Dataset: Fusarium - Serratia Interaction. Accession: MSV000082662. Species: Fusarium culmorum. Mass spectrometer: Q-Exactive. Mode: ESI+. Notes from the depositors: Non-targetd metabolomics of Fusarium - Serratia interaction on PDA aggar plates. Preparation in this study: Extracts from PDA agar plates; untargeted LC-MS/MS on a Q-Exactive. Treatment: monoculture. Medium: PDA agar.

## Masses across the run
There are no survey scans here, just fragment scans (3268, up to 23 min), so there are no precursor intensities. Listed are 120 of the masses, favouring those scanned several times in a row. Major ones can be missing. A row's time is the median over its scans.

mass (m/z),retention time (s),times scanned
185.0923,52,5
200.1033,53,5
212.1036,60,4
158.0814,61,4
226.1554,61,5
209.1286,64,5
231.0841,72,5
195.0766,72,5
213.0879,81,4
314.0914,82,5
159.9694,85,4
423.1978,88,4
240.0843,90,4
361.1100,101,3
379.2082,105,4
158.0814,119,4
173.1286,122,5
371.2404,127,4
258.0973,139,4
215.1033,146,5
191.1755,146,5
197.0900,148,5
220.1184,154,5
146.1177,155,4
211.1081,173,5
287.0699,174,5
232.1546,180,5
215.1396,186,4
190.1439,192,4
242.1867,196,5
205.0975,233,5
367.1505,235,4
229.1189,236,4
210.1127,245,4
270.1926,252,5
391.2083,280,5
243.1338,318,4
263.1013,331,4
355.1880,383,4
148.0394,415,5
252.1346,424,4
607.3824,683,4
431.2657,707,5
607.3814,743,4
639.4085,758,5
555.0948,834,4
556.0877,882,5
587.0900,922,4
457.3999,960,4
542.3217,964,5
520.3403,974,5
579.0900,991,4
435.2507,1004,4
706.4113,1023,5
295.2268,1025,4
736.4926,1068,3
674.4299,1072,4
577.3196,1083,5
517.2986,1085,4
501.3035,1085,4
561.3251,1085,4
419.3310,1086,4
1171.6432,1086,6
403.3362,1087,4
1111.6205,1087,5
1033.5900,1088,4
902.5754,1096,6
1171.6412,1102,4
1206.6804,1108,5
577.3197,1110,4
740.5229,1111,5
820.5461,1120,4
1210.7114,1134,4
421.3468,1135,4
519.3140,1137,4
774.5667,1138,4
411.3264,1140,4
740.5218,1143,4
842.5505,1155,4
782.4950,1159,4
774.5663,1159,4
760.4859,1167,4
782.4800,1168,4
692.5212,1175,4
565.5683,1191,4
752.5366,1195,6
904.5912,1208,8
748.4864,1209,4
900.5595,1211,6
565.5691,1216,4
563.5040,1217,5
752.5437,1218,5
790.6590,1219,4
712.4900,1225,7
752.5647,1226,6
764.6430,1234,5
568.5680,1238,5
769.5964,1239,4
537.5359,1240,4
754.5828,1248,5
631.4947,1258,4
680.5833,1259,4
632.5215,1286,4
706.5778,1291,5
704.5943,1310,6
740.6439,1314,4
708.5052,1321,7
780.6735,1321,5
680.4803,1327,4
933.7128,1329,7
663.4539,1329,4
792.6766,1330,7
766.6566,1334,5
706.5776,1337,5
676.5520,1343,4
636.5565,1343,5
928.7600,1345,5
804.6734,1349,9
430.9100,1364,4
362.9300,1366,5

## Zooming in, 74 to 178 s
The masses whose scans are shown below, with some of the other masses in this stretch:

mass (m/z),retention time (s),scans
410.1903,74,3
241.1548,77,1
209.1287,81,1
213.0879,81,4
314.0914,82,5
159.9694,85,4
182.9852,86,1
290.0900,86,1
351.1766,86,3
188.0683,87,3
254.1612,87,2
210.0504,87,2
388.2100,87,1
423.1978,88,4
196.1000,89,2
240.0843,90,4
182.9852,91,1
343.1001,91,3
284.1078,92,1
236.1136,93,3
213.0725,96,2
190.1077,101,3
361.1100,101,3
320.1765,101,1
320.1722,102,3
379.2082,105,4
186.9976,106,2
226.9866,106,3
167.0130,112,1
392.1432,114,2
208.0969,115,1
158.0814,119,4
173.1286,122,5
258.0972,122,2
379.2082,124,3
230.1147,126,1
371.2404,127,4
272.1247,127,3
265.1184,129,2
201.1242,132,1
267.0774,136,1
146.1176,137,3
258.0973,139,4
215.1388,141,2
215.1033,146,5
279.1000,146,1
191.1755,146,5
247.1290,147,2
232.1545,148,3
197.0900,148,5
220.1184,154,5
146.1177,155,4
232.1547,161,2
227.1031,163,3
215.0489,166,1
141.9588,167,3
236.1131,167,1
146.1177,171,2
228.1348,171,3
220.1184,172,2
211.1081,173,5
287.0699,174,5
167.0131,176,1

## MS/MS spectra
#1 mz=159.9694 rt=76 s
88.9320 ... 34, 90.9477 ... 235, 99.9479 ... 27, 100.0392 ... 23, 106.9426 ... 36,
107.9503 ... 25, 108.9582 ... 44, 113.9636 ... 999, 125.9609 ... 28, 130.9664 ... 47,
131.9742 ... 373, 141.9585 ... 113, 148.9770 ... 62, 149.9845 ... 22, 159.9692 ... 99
Likely inorganic or metal-containing ion. Confidence 0.80.

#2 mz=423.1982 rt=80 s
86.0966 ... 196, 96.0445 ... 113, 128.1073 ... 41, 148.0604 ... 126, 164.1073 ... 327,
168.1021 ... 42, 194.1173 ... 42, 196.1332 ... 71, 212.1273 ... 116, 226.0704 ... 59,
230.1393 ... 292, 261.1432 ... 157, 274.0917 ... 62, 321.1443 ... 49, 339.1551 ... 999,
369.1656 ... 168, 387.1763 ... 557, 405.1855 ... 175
Fragment formulas: 387.1763 C17H27N2O8+, 339.1551 C16H23N2O6+. C17H31N2O10+; most likely C17H30N2O10 as [M+H]+. No structure assigned. Confidence 1.00.
Chance of each structure for C17H30N2O10 [M+H]+: CC(C)CC(NCC(=O)C(O)C(O)C(O)CO)C(=O)NC(CCC(=O)O)C(=O)O (in silico): 14%; N-Fructosyl isoleucylglutamate, CCC(C)C(NCC1(O)OCC(O)C(O)C1O)C(=O)NC(CCC(=O)O)C(=O)O: 5%; CCC(C)C(NCC(=O)C(O)C(O)C(O)CO)C(=O)NC(CCC(=O)O)C(=O)O (in silico): 3%; not listed: 78%

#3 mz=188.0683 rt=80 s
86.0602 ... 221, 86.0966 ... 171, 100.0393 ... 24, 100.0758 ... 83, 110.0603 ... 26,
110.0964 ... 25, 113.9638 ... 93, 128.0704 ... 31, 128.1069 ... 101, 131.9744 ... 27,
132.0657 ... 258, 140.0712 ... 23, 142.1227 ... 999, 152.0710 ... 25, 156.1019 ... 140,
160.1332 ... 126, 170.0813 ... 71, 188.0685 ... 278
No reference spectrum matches. No confident formula. Small ions: 132.0657 C5H10NO3+, 100.0758 C5H10NO+, 86.0602 C4H8NO+.

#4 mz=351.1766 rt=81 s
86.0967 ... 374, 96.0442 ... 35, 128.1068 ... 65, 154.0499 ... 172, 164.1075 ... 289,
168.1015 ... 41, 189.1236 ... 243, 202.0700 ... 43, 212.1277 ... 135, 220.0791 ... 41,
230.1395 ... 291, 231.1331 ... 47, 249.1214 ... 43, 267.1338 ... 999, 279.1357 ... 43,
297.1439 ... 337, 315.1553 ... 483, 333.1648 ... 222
Assigned ions: 315.1553 C14H23N2O6+, 297.1439 C14H21N2O5+, 267.1338 C13H19N2O4+, 230.1395 C11H20NO4+, 164.1075 C10H14NO+, 86.0967 C5H12N+. C14H27N2O8+; most likely C14H26N2O8 as [M+H]+. No structure assigned. Confidence 0.99.
Chance of each structure for C14H26N2O8 [M+H]+: CC(C)CC(NCC(=O)C(O)C(O)C(O)CO)C(=O)NCC(=O)O (in silico): 10%; CC(C)CC(NC(C=O)C(O)C(O)C(O)CO)C(=O)NCC(=O)O (in silico): 3%; not listed: 87%

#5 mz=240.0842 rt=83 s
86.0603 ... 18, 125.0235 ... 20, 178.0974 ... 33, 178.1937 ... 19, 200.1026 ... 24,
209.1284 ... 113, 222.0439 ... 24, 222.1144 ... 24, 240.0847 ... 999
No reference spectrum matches. No confident formula. Small ions: 86.0603 C4H8NO+.

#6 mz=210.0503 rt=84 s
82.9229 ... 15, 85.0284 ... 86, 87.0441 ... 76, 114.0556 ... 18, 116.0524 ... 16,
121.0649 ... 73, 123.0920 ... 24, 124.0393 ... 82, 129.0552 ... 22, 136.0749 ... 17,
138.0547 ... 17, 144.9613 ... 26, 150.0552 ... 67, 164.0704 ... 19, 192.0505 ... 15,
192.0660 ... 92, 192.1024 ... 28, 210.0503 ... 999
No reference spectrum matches. No confident formula. Small ions: 124.0393 C6H6NO2+, 114.0556 C5H8NO2+, 87.0441 C4H7O2+, 85.0284 C4H5O2+.

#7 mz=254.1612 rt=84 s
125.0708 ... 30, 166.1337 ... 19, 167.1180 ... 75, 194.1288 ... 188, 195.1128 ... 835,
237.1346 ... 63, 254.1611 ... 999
Fragments: 237.1346 C11H17N4O2+, 195.1128 C10H15N2O2+, 194.1288 C10H16N3O+, 167.1180 C9H15N2O+. Tentatively Verpacamide A, NC(N)=NCCCC1NC(=O)C2CCCN2C1=O or a related isomer (C11H19N5O2, [M+H]+). Confidence 0.60. Likely class: Carboxylic acids and derivatives.

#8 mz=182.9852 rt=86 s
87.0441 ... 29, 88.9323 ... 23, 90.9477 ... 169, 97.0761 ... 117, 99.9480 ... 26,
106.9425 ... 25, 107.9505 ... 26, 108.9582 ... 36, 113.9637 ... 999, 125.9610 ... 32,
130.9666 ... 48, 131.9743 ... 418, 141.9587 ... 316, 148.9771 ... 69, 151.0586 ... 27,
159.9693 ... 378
Likely inorganic or metal-containing ion. Confidence 0.80.

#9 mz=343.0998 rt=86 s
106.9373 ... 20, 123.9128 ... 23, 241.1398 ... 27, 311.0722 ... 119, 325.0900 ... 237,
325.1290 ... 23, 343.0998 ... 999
Ion formula probably C13H20NaO9+. A better scan would help confirm this. Confidence 0.86.
Chance of each structure for C13H20O9 [M+Na]+: COC1OC(COC(C)=O)C(O)C(OC(C)=O)C1OC(C)=O: 26%; not listed: 74%

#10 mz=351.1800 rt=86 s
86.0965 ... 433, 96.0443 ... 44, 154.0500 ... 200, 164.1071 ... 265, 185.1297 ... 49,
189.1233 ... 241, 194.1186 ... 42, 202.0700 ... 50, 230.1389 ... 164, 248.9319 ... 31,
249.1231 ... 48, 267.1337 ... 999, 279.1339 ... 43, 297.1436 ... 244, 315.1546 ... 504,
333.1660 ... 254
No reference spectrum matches. No confident formula. Small ions: 164.1071 C10H14NO+, 86.0965 C5H12N+. Often a marker: 86.0965 (leucine or isoleucine immonium); isomers are possible.

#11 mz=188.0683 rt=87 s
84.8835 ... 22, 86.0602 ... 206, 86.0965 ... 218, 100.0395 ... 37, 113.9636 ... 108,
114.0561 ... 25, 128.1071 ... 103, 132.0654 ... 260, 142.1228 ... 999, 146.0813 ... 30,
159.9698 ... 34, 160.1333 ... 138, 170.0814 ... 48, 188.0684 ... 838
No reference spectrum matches. No confident formula. Small ions: 132.0654 C5H10NO3+, 86.0602 C4H8NO+.

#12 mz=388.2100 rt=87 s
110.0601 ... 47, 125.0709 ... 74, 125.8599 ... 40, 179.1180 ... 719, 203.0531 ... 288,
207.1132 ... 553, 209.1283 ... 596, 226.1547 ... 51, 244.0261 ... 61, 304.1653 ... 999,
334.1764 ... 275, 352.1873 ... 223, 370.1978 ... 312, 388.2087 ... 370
C17H30N3O7+; most likely C17H29N3O7 as [M+H]+. No structure assigned. Confidence 0.83.
Chance of each structure for C17H29N3O7 [M+H]+: O=C(CNCCCCC1NC(=O)C2CCCN2C1=O)C(O)C(O)C(O)CO (in silico): 20%; not listed: 80%

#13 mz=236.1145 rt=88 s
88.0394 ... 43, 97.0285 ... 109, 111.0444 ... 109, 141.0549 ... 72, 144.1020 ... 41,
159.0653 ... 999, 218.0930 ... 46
Fragment formulas: 159.0653 C7H11O4+, 141.0549 C7H9O3+, 111.0444 C6H7O2+, 97.0285 C5H5O2+. Likely triacetin, CC(=O)OCC(COC(C)=O)OC(C)=O (C9H14O6, [M+NH4]+). Confidence 0.76.
Chance of each structure for C9H14O6 [M+NH4]+: triacetin, CC(=O)OCC(COC(C)=O)OC(C)=O: 76%; 1,1-diacetyloxypropan-2-yl acetate, CC(=O)OC(C)C(OC(C)=O)OC(C)=O: 4%; not listed: 20%

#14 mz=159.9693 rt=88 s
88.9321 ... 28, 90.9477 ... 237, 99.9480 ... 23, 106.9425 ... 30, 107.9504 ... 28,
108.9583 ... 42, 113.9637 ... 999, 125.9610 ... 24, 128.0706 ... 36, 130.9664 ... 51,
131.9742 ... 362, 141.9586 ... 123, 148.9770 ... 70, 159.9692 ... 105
Likely inorganic or metal-containing ion. Confidence 0.80.

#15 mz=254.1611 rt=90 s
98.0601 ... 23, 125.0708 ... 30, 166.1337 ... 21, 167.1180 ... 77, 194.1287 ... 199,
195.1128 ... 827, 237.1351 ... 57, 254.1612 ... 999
Fragment formulas: 195.1128 C10H15N2O2+, 194.1287 C10H16N3O+. Tentatively Verpacamide A, NC(N)=NCCCC1NC(=O)C2CCCN2C1=O or a related isomer (C11H19N5O2, [M+H]+). Confidence 0.60.

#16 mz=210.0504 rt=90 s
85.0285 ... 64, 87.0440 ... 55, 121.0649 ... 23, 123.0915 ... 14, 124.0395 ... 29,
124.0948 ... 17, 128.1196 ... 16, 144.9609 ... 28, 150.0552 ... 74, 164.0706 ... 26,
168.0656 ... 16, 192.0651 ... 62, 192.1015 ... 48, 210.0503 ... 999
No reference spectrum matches. No confident formula. Small ions: 124.0395 C6H6NO2+, 87.0440 C4H7O2+, 85.0285 C4H5O2+.

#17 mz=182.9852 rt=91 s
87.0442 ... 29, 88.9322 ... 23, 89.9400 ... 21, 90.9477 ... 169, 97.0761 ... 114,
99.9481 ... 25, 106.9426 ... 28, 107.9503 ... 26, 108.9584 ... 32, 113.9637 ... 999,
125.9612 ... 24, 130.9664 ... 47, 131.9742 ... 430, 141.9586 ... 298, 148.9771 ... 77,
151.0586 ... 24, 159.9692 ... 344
Likely inorganic or metal-containing ion. Confidence 0.80.

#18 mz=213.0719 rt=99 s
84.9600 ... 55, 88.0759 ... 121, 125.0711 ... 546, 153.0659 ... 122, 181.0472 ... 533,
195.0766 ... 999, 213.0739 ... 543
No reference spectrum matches. No confident formula.

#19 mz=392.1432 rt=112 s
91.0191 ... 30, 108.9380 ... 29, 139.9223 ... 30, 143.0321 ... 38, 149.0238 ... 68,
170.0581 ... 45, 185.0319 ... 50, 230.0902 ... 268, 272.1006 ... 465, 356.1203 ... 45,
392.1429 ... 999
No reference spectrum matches. Ranked ion formulas (unconfirmed): C16H23N3NaO7+ 0.16. Mass differences fit C6H10O5 to 230.0902.

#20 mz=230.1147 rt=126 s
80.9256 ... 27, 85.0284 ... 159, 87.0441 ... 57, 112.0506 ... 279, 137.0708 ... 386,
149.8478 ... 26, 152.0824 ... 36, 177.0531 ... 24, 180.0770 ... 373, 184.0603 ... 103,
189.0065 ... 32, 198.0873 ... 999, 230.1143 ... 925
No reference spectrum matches. Ranked ion formulas (unconfirmed): C9H16N3O4+ 0.24. Mass differences fit CH4O to 198.0873. Small ions: 112.0506 C4H6N3O+, 87.0441 C4H7O2+, 85.0284 C4H5O2+.

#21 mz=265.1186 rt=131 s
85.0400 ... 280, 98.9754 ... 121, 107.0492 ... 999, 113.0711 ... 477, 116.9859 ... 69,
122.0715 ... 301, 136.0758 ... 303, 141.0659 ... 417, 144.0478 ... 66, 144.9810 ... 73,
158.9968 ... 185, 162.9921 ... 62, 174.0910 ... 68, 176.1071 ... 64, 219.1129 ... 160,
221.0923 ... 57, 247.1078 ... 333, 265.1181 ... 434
Assigned product ions: 113.0711 C5H9N2O+, 107.0492 C7H7O+. Tentatively CC(O)C1NC(=O)C(Cc2ccc(O)cc2)NC1=O or a related isomer (C13H16N2O4, [M+H]+). Confidence 0.57.

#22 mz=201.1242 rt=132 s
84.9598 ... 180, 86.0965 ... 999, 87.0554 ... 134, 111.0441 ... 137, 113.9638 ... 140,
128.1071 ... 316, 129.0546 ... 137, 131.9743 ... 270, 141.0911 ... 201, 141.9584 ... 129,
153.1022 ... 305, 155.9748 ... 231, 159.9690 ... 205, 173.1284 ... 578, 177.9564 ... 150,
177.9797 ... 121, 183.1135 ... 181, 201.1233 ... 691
Assigned product ions: 173.1284 C8H17N2O2+, 153.1022 C8H13N2O+, 128.1071 C7H14NO+, 86.0965 C5H12N+. Ion formula probably C9H17N2O3+. Confidence 0.79.
Chance of each structure for C9H16N2O3 [M+H]+: CC(C)CC1N=C(O)C(CO)N=C1O: 37%; not listed: 63%

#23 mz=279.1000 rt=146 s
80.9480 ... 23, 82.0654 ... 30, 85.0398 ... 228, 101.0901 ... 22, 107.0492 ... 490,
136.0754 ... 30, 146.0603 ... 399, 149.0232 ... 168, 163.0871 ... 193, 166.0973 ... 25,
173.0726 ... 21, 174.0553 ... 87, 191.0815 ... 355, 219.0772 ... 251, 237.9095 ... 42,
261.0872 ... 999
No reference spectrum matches. No confident formula. Small ions: 107.0492 C7H7O+, 85.0398 C3H5N2O+.

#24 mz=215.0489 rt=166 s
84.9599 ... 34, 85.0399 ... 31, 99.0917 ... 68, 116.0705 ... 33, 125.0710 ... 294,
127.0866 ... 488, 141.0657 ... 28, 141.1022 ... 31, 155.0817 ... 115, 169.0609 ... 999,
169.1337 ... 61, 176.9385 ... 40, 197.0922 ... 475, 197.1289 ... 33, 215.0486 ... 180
Peaks explained: 169.0609 C7H9N2O3+, 127.0866 C6H11N2O+, 125.0710 C6H9N2O+. Ion formula probably C8H11N2O3S+. Confidence 0.90.

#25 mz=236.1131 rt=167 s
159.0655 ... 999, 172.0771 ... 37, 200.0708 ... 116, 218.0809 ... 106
[M+NH4]+ of C9H14O6; probably triacetin, CC(=O)OCC(COC(C)=O)OC(C)=O or a near isomer. Confidence 0.82.
Chance of each structure for C9H14O6 [M+NH4]+: triacetin, CC(=O)OCC(COC(C)=O)OC(C)=O: 45%; not listed: 55%

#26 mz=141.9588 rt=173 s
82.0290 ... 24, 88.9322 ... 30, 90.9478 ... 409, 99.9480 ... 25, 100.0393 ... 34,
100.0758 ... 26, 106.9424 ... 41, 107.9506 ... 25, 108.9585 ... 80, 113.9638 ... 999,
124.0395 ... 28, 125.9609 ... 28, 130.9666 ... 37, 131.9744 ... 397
Likely inorganic or metal-containing ion. Confidence 0.80.

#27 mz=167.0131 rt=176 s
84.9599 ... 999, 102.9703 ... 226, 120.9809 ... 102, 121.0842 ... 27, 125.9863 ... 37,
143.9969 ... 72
Likely inorganic or metal-containing ion. Confidence 0.80.

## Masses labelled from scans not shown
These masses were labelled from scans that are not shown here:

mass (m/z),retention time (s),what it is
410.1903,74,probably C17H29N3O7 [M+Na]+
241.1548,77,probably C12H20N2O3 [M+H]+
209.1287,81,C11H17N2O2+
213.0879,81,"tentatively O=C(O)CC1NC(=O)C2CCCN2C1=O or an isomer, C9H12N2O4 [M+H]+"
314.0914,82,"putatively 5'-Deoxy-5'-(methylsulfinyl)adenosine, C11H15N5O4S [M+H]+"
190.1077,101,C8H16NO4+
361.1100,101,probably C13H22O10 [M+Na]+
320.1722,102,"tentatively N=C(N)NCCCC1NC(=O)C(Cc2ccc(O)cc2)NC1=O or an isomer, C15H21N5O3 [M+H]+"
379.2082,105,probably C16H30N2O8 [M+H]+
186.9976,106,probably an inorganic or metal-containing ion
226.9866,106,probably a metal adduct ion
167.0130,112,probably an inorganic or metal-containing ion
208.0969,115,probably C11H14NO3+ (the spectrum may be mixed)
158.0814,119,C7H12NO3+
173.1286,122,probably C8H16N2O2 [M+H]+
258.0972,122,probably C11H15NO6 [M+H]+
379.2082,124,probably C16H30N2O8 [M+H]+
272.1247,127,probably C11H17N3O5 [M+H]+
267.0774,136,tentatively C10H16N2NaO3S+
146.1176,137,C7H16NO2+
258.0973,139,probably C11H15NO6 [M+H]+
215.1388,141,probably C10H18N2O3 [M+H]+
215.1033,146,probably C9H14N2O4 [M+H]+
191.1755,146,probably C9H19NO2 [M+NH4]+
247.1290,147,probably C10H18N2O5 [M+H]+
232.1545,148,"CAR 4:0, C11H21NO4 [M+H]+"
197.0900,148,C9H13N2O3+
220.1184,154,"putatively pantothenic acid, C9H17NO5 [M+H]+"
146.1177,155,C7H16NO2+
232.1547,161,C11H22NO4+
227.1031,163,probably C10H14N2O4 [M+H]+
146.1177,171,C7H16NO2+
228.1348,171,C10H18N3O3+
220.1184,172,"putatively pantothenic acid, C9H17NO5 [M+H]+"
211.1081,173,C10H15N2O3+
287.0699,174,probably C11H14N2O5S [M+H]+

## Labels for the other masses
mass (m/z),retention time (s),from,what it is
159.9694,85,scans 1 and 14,probably an inorganic or metal-containing ion
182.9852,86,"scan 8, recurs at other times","probably an inorganic or metal-containing ion (perhaps background, or a peak's tail)"
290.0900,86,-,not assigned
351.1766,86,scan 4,probably C14H26N2O8 [M+H]+
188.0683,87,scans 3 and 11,not assigned
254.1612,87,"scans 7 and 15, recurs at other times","tentatively Verpacamide A or an isomer, C11H19N5O2 [M+H]+ (perhaps background, or a peak's tail)"
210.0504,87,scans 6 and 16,not assigned
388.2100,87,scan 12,probably C17H29N3O7 [M+H]+
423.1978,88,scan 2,probably C17H30N2O10 [M+H]+
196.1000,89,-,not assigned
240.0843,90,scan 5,not assigned
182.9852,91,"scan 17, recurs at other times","probably an inorganic or metal-containing ion (perhaps background, or a peak's tail)"
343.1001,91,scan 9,tentatively C13H20NaO9+
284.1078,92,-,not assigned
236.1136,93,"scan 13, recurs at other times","likely triacetin, C9H14O6 [M+NH4]+ (perhaps background, or a peak's tail)"
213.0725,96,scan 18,not assigned
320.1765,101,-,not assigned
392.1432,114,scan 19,not assigned
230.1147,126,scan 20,not assigned
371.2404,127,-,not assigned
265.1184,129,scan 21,"tentatively CC(O)C1NC(=O)C(Cc2ccc(O)cc2)NC1=O or an isomer, C13H16N2O4 [M+H]+"
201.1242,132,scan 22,tentatively C9H17N2O3+
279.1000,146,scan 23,not assigned
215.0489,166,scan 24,tentatively C8H11N2O3S+
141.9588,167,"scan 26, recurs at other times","probably an inorganic or metal-containing ion (perhaps background, or a peak's tail)"
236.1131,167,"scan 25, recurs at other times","likely triacetin or an isomer, C9H14O6 [M+NH4]+ (perhaps background, or a peak's tail)"
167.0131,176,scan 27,probably an inorganic or metal-containing ion